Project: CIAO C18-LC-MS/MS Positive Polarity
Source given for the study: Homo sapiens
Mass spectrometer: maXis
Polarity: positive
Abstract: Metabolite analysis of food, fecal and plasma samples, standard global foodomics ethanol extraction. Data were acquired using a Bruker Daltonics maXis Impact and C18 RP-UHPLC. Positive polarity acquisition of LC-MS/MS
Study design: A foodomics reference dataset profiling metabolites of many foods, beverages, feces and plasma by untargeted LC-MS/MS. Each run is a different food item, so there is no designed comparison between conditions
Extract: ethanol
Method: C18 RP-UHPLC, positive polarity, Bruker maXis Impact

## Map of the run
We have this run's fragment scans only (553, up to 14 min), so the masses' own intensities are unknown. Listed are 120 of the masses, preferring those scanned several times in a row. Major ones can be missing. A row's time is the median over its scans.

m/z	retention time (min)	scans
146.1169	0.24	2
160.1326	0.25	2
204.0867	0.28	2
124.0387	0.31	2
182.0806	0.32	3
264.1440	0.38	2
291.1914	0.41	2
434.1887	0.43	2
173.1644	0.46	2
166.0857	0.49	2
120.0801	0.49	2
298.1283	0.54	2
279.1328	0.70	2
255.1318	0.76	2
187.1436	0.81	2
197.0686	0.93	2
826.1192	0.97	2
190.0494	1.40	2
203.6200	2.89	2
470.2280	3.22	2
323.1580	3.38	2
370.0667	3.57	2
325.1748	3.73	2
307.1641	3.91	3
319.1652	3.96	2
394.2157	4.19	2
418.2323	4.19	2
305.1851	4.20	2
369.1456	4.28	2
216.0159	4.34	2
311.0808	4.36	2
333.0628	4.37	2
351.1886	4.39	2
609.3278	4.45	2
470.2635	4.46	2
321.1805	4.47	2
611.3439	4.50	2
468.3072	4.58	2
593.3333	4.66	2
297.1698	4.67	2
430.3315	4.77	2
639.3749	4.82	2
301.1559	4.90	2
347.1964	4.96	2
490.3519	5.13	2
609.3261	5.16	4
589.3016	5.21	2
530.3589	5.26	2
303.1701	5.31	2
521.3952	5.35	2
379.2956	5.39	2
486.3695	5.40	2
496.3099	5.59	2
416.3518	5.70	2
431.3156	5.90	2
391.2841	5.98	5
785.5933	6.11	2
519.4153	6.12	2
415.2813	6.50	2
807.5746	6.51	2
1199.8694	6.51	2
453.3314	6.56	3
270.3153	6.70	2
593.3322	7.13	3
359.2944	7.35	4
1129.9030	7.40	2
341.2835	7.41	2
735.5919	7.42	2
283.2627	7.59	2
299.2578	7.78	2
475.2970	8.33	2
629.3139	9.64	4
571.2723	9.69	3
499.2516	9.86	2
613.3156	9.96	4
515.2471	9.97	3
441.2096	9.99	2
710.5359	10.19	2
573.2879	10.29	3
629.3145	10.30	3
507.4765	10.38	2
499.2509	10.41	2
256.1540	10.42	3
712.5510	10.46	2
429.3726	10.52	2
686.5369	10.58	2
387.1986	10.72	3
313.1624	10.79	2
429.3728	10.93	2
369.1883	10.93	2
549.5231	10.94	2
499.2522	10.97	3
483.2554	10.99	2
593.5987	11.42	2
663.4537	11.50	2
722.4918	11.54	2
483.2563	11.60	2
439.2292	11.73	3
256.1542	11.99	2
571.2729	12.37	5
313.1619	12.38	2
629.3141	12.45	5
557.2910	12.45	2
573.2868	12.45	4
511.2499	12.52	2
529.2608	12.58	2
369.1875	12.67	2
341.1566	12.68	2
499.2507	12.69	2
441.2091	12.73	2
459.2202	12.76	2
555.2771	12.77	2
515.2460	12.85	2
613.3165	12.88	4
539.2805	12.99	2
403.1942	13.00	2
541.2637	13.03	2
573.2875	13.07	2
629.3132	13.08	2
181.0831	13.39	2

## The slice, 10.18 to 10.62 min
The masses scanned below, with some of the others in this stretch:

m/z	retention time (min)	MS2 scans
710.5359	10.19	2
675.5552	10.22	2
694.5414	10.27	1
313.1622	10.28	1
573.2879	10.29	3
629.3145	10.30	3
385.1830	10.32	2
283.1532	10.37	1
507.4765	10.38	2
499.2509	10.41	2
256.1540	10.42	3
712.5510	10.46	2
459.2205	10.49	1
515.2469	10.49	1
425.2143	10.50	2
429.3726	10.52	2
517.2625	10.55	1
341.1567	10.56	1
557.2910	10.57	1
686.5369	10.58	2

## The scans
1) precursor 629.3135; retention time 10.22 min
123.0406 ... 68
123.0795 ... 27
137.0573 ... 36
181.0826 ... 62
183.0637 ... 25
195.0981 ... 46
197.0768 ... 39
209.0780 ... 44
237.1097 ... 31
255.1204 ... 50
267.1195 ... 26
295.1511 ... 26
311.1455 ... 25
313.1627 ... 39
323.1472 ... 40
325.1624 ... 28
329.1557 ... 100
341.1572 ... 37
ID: Tentative formulas, best first: C29H50NaO13+ 0.26.

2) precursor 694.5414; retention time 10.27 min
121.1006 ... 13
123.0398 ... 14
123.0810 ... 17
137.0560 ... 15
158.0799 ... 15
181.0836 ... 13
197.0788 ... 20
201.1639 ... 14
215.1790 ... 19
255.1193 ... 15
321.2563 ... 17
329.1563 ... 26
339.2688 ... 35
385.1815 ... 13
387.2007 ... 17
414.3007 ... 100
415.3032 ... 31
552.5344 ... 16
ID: Ion formula probably C44H72NO5+. Another ion of the same compound would help confirm this.

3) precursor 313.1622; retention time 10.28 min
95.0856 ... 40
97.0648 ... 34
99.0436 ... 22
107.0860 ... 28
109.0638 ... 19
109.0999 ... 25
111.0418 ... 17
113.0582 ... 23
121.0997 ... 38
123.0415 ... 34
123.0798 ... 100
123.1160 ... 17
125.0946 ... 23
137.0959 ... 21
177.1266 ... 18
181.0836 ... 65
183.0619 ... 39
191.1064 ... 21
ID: Ion formula probably C14H26NaO6+. Another ion of the same compound would help confirm this. Confidence 0.68.
Annotated peaks: 95.0856 C7H11+; 97.0648 C6H9O+; 99.0436 C5H7O2+; 109.0638 C7H9O+; 109.0999 C8H13+; 111.0418 C4H8NaO2+; 113.0582 C6H9O2+; 123.1160 C9H15+; 125.0946 C8H13O+; 137.0959 C9H13O+; 177.1266 C12H17O+; 183.0619 C7H12NaO4+; 191.1064 C12H15O2+

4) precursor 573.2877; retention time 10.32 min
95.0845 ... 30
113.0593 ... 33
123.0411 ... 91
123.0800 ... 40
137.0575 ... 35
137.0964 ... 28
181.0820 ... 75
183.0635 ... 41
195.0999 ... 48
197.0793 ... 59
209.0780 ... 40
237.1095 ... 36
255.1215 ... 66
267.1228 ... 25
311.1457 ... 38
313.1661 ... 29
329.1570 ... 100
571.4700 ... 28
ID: Low-mass fragments fit 113.0593 C6H9O2+, 95.0845 C7H11+.

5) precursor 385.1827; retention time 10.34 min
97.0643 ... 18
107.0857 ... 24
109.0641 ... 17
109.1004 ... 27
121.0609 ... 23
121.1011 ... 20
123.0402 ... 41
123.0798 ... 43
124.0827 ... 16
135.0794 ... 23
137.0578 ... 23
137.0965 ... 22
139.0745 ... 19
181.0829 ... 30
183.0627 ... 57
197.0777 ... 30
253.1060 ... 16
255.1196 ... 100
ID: Ion formula probably C17H30NaO8+. This scan alone may not settle the call. Confidence 0.72.
Annotated peaks: 97.0643 C6H9O+; 107.0857 C8H11+; 109.0641 C7H9O+; 109.1004 C8H13+; 121.0609 C6H10NaO+; 135.0794 C9H11O+; 139.0745 C8H11O2+; 183.0627 C7H12NaO4+

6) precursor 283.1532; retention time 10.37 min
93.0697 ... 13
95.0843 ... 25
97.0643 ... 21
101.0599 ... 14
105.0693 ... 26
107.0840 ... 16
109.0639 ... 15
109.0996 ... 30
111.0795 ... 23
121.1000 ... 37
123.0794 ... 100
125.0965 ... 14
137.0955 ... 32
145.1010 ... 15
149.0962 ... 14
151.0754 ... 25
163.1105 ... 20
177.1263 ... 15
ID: [M+H]+ of C15H22O5, probably artemisinin, CC1CCC2C(C)C(=O)OC3OC4(C)CCC1C32OO4. Confidence 0.71.
Annotated peaks: 93.0697 C7H9+; 95.0843 C7H11+; 97.0643 C6H9O+; 101.0599 C5H9O2+; 105.0693 C8H9+; 109.0639 C7H9O+; 111.0795 C7H11O+; 137.0955 C9H13O+; 145.1010 C11H13+; 149.0962 C10H13O+; 151.0754 C9H11O2+; 163.1105 C11H15O+; 177.1263 C12H17O+
Possible structures for C15H22O5 [M+H]+ (probability): artemisinin, CC1CCC2C(C)C(=O)OC3OC4(C)CCC1C32OO4 (71%); CC1CCC2CC(=O)OC3(C)OC4(C)CCC1C23OO4 (5%); CC1CCC23OOC(C)(O2)C2OC3(C1)C(C)C(=O)C2C (4%); CC1COC2OC3(C)CCC4C(C)C(=O)CC1C24OO3 (3%); something else (17%)

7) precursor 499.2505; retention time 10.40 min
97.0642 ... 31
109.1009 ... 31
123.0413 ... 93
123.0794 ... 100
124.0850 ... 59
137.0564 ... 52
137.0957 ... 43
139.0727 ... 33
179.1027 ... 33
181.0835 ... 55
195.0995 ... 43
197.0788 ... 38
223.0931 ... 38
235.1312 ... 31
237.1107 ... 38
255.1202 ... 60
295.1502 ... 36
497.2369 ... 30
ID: Ion formula probably C23H40NaO10+. Confidence 0.56.
Annotated peaks: 97.0642 C6H9O+; 109.1009 C8H13+; 137.0957 C9H13O+; 139.0727 C6H12NaO2+; 179.1027 C9H16NaO2+; 223.0931 C10H16NaO4+; 235.1312 C14H19O3+; 237.1107 C13H17O4+; 295.1502 C14H24NaO5+

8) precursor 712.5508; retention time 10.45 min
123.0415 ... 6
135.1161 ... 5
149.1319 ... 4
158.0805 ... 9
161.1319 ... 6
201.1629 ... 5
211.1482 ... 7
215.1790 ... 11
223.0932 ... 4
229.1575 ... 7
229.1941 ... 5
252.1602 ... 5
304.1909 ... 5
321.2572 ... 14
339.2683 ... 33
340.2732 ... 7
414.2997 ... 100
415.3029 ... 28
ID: [M+H]+ of C44H73NO6; a weak lead is CCCCCC=CCC=CCCCCCCCC(=O)OC1CCC2(C)C(CCC3C2CC(O)C2(C)C(C(C)CCC(=O)NCC(=O)O)CCC32)C1 or something close to it. Confidence 0.58. Likely class: Steroids and steroid derivatives.
Annotated peaks: 135.1161 C10H15+; 149.1319 C11H17+; 158.0805 C7H12NO3+; 161.1319 C12H17+; 201.1629 C15H21+; 215.1790 C16H23+; 229.1575 C16H21O+; 229.1941 C17H25+; 321.2572 C24H33+; 414.2997 C26H40NO3+

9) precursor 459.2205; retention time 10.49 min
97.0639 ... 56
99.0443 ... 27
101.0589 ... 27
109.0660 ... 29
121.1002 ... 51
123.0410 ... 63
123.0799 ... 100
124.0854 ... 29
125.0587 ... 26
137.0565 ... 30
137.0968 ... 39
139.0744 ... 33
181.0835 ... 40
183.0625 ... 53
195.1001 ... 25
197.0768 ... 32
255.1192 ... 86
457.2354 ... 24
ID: Low-mass fragments fit 99.0443 C5H7O2+.

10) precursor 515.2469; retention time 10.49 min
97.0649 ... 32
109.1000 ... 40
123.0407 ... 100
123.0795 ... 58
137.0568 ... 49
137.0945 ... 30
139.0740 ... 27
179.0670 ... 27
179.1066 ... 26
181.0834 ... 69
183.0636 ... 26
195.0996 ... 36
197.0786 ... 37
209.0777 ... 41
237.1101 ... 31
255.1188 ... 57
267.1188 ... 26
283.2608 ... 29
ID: Ion formula probably C21H35N6O9+. The call may need more than this one scan. Confidence 0.78.
Annotated peaks: 97.0649 C6H9O+; 109.1000 C8H13+; 137.0945 C9H13O+; 139.0740 C8H11O2+; 179.0670 C6H7N6O+; 179.1066 C11H15O2+; 183.0636 C9H11O4+; 237.1101 C13H17O4+; 267.1188 C10H15N6O3+

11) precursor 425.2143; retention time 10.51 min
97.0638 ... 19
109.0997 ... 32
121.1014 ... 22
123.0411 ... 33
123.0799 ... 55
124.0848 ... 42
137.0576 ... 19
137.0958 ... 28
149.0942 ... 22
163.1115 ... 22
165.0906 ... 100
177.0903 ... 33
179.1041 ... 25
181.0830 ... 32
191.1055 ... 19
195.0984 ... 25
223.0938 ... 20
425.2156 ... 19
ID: C20H34NaO8+; most likely C20H34O8 as [M+Na]+. No structure assigned. This scan alone may not settle the call. Confidence 0.85.
Annotated peaks: 97.0638 C6H9O+; 109.0997 C8H13+; 137.0958 C9H13O+; 163.1115 C11H15O+; 165.0906 C10H13O2+; 177.0903 C11H13O2+; 179.1041 C9H16NaO2+; 191.1055 C12H15O2+; 195.0984 C9H16NaO3+; 223.0938 C10H16NaO4+; 425.2156 C20H34NaO8+ (precursor)

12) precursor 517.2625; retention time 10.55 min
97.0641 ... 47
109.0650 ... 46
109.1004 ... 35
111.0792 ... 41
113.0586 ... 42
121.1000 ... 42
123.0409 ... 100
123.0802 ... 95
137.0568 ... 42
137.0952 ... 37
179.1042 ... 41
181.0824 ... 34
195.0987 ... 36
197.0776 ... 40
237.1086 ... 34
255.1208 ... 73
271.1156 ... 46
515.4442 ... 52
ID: Low-mass fragments fit 109.1004 C8H13+, 109.0650 C7H9O+.

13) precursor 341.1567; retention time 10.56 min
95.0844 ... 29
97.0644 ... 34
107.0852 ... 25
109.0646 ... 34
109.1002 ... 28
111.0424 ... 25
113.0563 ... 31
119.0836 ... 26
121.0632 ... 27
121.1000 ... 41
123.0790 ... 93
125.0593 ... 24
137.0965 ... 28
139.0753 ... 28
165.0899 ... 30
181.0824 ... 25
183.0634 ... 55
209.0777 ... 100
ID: Ion formula probably C15H26NaO7+. Another ion of the same compound would help confirm this. Confidence 0.72.
Annotated peaks: 95.0844 C7H11+; 97.0644 C6H9O+; 107.0852 C8H11+; 109.0646 C7H9O+; 109.1002 C8H13+; 113.0563 C4H10NaO2+; 121.0632 C8H9O+; 125.0593 C7H9O2+; 139.0753 C8H11O2+; 165.0899 C10H13O2+; 183.0634 C9H11O4+

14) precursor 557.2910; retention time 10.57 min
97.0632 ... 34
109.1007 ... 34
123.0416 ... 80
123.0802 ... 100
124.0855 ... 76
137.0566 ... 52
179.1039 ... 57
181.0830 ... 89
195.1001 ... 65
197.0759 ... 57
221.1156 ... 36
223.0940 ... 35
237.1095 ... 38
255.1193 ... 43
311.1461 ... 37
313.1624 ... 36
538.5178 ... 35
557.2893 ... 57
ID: Low-mass fragments fit 109.1007 C8H13+.

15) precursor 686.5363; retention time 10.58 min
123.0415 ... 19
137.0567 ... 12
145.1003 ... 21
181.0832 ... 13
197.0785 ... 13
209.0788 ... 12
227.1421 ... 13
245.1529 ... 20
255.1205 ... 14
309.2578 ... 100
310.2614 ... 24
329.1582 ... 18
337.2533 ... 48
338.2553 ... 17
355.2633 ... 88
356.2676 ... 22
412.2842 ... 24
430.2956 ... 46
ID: C42H72NO6+; most likely C42H71NO6 as [M+H]+. No structure assigned.

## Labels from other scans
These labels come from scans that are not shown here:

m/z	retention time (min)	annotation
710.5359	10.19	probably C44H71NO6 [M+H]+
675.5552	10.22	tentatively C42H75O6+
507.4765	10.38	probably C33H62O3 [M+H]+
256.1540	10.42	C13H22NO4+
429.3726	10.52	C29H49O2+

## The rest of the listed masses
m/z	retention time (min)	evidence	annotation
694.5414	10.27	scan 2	tentatively C44H72NO5+
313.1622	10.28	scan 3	tentatively C14H26NaO6+
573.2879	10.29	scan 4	not assigned
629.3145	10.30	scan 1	not assigned
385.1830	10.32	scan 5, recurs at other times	tentatively C17H30NaO8+ (perhaps background, or a peak's tail)
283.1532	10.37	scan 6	likely artemisinin, C15H22O5 [M+H]+
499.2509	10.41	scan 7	tentatively C23H40NaO10+
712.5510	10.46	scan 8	tentatively CCCCCC=CCC=CCCCCCCCC(=O)OC1CCC2(C)C(CCC3C2CC(O)C2(C)C(C(C)CCC(=O)NCC(=O)O)CCC32)C1 or an isomer, C44H73NO6 [M+H]+
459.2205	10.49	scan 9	not assigned
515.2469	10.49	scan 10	tentatively C21H35N6O9+
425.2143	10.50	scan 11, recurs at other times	probably C20H34O8 [M+Na]+ (perhaps background, or a peak's tail)
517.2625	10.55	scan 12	not assigned
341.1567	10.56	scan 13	tentatively C15H26NaO7+
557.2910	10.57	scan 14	not assigned
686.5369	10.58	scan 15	probably C42H71NO6 [M+H]+